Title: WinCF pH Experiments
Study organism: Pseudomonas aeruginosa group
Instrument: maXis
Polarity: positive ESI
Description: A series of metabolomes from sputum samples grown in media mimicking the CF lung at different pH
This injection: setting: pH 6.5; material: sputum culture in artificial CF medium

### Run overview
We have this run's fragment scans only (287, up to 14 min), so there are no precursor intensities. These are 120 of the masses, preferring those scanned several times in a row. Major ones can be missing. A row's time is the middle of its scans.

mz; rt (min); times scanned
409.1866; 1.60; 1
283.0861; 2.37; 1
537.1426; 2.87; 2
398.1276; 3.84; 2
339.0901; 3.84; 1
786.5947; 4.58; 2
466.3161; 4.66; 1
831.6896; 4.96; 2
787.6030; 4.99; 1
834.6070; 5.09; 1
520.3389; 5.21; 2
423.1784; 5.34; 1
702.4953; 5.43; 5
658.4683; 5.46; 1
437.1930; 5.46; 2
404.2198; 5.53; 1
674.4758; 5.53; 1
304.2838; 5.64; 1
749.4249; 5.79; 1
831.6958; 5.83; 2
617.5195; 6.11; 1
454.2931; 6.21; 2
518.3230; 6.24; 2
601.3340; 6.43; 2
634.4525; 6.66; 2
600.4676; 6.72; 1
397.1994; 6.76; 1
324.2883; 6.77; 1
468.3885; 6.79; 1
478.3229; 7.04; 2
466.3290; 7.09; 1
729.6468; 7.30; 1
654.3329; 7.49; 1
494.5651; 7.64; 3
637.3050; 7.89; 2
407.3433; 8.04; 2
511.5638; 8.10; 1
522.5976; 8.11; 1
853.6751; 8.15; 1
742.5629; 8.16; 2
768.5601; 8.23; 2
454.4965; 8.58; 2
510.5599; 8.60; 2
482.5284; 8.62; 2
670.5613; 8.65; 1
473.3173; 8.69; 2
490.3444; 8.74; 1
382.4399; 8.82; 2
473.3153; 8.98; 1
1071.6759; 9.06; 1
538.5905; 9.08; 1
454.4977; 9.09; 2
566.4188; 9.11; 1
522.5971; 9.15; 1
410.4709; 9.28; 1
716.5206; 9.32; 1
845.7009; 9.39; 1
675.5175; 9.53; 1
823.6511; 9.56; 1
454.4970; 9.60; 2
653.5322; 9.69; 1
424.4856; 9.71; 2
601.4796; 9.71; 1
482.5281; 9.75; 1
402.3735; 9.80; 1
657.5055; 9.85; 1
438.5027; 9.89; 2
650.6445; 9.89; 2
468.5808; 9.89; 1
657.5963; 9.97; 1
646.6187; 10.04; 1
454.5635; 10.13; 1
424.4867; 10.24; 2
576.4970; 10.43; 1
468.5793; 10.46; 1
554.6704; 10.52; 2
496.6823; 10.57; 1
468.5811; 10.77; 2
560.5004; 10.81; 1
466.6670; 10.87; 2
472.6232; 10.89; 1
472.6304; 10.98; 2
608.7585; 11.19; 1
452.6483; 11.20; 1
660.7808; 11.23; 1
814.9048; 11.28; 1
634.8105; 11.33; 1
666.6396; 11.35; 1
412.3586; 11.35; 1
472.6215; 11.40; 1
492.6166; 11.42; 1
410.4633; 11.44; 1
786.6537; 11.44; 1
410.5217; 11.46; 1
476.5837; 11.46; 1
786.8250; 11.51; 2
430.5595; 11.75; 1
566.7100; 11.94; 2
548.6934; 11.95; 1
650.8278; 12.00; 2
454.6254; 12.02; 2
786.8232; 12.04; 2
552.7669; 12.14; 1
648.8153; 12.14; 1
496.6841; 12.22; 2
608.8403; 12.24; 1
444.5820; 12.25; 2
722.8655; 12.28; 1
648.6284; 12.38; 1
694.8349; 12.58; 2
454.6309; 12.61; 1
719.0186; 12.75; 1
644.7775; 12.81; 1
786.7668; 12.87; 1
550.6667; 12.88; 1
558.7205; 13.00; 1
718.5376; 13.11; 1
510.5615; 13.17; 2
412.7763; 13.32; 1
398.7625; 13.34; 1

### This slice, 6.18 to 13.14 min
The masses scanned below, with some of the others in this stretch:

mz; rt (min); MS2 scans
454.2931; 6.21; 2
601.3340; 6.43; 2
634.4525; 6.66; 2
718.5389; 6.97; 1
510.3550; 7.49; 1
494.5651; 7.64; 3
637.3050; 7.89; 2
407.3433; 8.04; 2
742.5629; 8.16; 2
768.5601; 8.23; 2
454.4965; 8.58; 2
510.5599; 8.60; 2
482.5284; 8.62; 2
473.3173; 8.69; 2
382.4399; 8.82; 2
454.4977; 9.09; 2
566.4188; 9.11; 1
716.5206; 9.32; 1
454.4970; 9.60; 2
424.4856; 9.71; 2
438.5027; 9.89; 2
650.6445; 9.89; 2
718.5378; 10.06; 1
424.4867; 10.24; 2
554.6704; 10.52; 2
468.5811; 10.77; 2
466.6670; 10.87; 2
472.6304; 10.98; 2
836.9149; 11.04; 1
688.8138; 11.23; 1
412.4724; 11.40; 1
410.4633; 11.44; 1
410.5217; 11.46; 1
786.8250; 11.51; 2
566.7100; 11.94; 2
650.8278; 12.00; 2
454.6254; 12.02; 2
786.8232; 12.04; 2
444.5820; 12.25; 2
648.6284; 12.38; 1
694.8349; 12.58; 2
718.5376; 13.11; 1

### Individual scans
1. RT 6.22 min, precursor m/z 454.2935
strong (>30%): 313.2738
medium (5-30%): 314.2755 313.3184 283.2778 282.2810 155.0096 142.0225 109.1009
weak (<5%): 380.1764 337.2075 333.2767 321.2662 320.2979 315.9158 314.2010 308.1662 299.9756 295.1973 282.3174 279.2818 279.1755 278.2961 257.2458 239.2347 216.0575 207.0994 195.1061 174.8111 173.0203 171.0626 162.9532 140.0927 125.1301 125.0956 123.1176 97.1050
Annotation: Lipid: LPE 16:0 (C21H44NO7P, [M+H]+).
Assigned peaks:
  313.2738 = C19H37O3+
  155.0096 = C3H8O5P+
  109.1009 = C8H13+

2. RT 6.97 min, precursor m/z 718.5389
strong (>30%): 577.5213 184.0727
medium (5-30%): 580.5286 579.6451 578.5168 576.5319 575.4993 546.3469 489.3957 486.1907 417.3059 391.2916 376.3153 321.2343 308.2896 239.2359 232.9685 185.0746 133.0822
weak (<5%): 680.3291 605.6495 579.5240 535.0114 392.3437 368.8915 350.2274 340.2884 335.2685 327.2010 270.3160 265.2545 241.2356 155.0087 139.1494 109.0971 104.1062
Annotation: Ion formula C39H77NO8P+; adduct and structure open. (p = 0.99). Class: Glycerophospholipids.
Assigned peaks:
  580.5286 = C36H70NO4+
  577.5213 = C37H69O4+
  576.5319 = C37H70NO3+
  575.4993 = C37H67O4+
  335.2685 = C18H40O3P+
  270.3160 = C18H40N+
  239.2359 = C16H31O+
  184.0727 = C5H15NO4P+
  104.1062 = C5H14NO+

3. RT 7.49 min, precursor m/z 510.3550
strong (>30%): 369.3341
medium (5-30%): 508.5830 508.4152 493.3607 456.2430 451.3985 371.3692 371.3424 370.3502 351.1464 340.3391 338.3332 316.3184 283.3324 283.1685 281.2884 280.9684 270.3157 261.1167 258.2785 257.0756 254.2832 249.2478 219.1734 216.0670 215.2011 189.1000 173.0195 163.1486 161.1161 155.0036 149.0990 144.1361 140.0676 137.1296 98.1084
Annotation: [M+H]+ of LPE 20:0, C25H52NO7P (rule-based lipid annotation). Branching and the place of the chain on the backbone are not determined.
Assigned peaks:
  369.3341 = C23H45O3+
  270.3157 = C18H40N+
  258.2785 = C16H36NO+
  254.2832 = C17H36N+
  219.1734 = C15H23O+
  215.2011 = C13H27O2+
  163.1486 = C12H19+
  161.1161 = C8H17O3+

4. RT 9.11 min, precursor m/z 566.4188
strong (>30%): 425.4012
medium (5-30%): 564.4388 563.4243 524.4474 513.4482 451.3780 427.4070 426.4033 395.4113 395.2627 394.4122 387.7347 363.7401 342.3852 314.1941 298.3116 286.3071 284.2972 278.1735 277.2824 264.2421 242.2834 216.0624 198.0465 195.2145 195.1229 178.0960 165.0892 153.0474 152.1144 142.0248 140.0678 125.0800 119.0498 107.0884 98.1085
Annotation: Fragments are those of a lysophosphatidylethanolamine. Mass fits LPE 24:0, C29H60NO7P, as [M+H]+.
Assigned peaks:
  451.3780 = C28H51O4+
  425.4012 = C27H53O3+
  298.3116 = C19H40NO+
  278.1735 = C16H24NO3+
  242.2834 = C16H36N+
  216.0624 = C5H15NO6P+
  142.0248 = C6H6O4+•
  119.0498 = C8H7O+

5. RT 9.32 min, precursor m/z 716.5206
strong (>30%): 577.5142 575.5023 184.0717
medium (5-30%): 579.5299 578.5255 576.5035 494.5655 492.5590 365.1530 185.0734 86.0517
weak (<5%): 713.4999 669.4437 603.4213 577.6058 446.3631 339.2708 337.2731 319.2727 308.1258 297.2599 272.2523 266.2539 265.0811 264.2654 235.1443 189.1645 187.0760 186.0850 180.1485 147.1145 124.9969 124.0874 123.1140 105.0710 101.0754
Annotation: Ion formula C39H75NO8P+; adduct and structure open. (p = 0.99). Class: Glycerophospholipids.
Assigned peaks:
  575.5023 = C37H67O4+
  494.5655 = C34H72N+
  446.3631 = C28H48NO3+
  337.2731 = C21H37O3+
  189.1645 = C14H21+

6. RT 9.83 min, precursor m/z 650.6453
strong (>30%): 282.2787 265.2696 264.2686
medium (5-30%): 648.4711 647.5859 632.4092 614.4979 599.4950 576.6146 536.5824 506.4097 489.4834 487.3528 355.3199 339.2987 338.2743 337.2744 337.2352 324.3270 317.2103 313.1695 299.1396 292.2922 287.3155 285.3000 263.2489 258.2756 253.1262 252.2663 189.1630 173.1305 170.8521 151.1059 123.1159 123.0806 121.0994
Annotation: Level 3: Cer 18:1;O2/24:0 | C42H83NO3 | [M+H]+.
Assigned peaks:
  355.3199 = C22H43O3+
  337.2744 = C21H37O3+
  324.3270 = C21H42NO+
  282.2787 = C18H36NO+
  264.2686 = C18H34N+
  189.1630 = C14H21+
  123.1159 = C9H15+
  123.0806 = C8H11O+

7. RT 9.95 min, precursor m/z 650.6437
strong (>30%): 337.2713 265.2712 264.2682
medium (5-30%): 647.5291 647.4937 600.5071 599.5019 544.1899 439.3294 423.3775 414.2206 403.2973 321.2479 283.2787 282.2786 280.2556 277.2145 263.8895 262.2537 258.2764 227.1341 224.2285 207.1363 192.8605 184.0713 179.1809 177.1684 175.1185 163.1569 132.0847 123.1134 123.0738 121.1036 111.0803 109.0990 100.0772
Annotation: Level 3: Cer 18:1;O2/24:0 | C42H83NO3 | [M+H]+.
Assigned peaks:
  337.2713 = C21H37O3+
  282.2786 = C18H36NO+
  277.2145 = C18H29O2+
  264.2682 = C18H34N+
  262.2537 = C18H32N+
  111.0803 = C7H11O+

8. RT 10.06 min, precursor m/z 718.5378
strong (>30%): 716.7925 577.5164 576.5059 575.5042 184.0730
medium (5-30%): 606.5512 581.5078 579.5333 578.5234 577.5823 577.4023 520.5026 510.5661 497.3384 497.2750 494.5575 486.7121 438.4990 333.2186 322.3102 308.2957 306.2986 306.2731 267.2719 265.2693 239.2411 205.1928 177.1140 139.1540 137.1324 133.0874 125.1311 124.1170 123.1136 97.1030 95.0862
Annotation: Ion formula C39H77NO8P+; adduct and structure open. (p = 0.99). Class: Glycerophospholipids.
Assigned peaks:
  581.5078 = C36H70O3P+
  579.5333 = C37H71O4+
  578.5234 = C33H73NO4P+
  577.5164 = C37H69O4+
  575.5042 = C37H67O4+
  333.2186 = C17H34O4P+
  322.3102 = C21H40NO+
  308.2957 = C20H38NO+
  184.0730 = C5H15NO4P+
  137.1324 = C10H17+
  95.0862 = C7H11+

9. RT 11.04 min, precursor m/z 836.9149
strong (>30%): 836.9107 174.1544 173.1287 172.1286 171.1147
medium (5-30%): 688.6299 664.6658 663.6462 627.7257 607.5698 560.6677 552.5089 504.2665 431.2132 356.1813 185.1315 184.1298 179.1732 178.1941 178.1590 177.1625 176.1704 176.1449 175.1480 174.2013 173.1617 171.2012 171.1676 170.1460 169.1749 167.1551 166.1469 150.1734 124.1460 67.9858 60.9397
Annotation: By mass alone: 167.1551 C10H19N2+.

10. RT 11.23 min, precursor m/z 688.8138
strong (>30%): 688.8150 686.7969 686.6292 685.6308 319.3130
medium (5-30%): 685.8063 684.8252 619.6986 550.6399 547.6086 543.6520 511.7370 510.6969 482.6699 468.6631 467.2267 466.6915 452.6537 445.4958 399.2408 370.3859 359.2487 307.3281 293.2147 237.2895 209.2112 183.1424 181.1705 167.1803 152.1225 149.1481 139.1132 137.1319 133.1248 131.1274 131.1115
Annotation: By mass alone: 167.1803 C12H23+, 137.1319 C10H17+.

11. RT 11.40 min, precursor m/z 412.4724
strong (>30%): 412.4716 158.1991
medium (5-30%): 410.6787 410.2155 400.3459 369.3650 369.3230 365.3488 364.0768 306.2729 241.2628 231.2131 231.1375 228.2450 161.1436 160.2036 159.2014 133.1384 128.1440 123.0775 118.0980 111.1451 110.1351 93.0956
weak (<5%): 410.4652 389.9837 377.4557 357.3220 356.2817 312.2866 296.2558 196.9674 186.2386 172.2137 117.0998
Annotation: By mass alone: 128.1440 C8H18N+, 118.0980 C4H12N3O+.

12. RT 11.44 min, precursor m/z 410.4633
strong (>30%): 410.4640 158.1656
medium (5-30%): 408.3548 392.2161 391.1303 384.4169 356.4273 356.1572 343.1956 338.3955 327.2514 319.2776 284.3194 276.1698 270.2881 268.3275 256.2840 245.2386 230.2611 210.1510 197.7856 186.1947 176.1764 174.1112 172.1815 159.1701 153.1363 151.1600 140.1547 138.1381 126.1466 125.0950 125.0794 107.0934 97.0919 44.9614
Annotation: By mass alone: 172.1815 C9H22N3+, 158.1656 C8H20N3+.

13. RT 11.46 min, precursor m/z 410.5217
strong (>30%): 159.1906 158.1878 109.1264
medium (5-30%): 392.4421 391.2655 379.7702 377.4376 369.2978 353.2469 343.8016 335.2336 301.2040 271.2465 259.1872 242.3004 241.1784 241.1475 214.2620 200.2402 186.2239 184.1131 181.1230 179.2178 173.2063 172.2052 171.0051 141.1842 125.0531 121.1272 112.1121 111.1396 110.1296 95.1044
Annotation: By mass alone: 172.2052 C11H26N+, 112.1121 C7H14N+.

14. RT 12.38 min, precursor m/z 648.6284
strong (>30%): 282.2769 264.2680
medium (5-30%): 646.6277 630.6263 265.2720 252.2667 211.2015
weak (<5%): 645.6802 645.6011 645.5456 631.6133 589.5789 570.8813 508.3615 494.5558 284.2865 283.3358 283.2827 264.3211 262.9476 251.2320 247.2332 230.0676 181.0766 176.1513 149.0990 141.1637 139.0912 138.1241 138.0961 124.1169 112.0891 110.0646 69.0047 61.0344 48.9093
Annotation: ceramide; Cer 18:1;O2/24:1; C42H81NO3; [M+H]+.
Assigned peaks:
  264.2680 = C18H34N+
  252.2667 = C17H34N+

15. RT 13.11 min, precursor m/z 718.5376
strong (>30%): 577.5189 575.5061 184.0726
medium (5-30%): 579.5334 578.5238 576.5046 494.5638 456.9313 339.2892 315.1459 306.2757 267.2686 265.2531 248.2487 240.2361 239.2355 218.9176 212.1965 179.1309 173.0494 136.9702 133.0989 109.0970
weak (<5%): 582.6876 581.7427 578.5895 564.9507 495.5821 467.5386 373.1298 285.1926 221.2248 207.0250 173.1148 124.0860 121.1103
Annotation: Ion formula C39H77NO8P+; adduct and structure open. (p = 0.99). Class: Glycerophospholipids.
Assigned peaks:
  579.5334 = C37H71O4+
  578.5895 = C38H76NO2+
  577.5189 = C37H69O4+
  575.5061 = C37H67O4+
  494.5638 = C34H72N+
  339.2892 = C21H39O3+
  267.2686 = C18H35O+
  265.2531 = C18H33O+
  239.2355 = C16H31O+
  221.2248 = C16H29+
  207.0250 = C3H12O8P+
  184.0726 = C5H15NO4P+

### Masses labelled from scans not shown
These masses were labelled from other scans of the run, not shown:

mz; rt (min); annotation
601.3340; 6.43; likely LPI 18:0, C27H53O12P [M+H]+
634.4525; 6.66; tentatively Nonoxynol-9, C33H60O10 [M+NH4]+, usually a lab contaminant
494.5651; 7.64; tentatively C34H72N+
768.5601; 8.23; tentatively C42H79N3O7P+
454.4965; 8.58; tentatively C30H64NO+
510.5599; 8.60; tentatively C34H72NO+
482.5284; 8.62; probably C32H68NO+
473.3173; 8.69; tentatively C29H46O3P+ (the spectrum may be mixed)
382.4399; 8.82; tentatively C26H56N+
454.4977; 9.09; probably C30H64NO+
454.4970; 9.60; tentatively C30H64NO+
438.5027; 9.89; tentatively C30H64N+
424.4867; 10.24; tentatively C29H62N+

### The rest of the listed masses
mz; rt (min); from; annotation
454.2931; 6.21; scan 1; LPE 16:0, C21H44NO7P [M+H]+
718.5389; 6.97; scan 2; C39H77NO8P+
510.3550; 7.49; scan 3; LPE 20:0, C25H52NO7P [M+H]+
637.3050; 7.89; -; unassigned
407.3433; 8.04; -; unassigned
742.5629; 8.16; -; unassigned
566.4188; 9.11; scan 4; LPE 24:0, C29H60NO7P [M+H]+
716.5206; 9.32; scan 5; C39H75NO8P+
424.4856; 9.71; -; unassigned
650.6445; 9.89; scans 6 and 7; Cer 18:1;O2/24:0, C42H83NO3 [M+H]+
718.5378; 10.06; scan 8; C39H77NO8P+
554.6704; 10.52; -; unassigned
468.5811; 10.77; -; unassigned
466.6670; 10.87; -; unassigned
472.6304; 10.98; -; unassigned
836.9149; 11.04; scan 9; unassigned
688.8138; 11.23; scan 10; unassigned
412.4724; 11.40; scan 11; unassigned
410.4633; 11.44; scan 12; unassigned
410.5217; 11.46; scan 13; unassigned
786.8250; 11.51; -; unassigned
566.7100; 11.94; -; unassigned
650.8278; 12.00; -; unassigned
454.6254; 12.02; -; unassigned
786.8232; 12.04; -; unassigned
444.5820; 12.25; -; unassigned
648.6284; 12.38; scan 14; Cer 18:1;O2/24:1, C42H81NO3 [M+H]+
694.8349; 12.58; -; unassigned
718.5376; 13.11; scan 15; C39H77NO8P+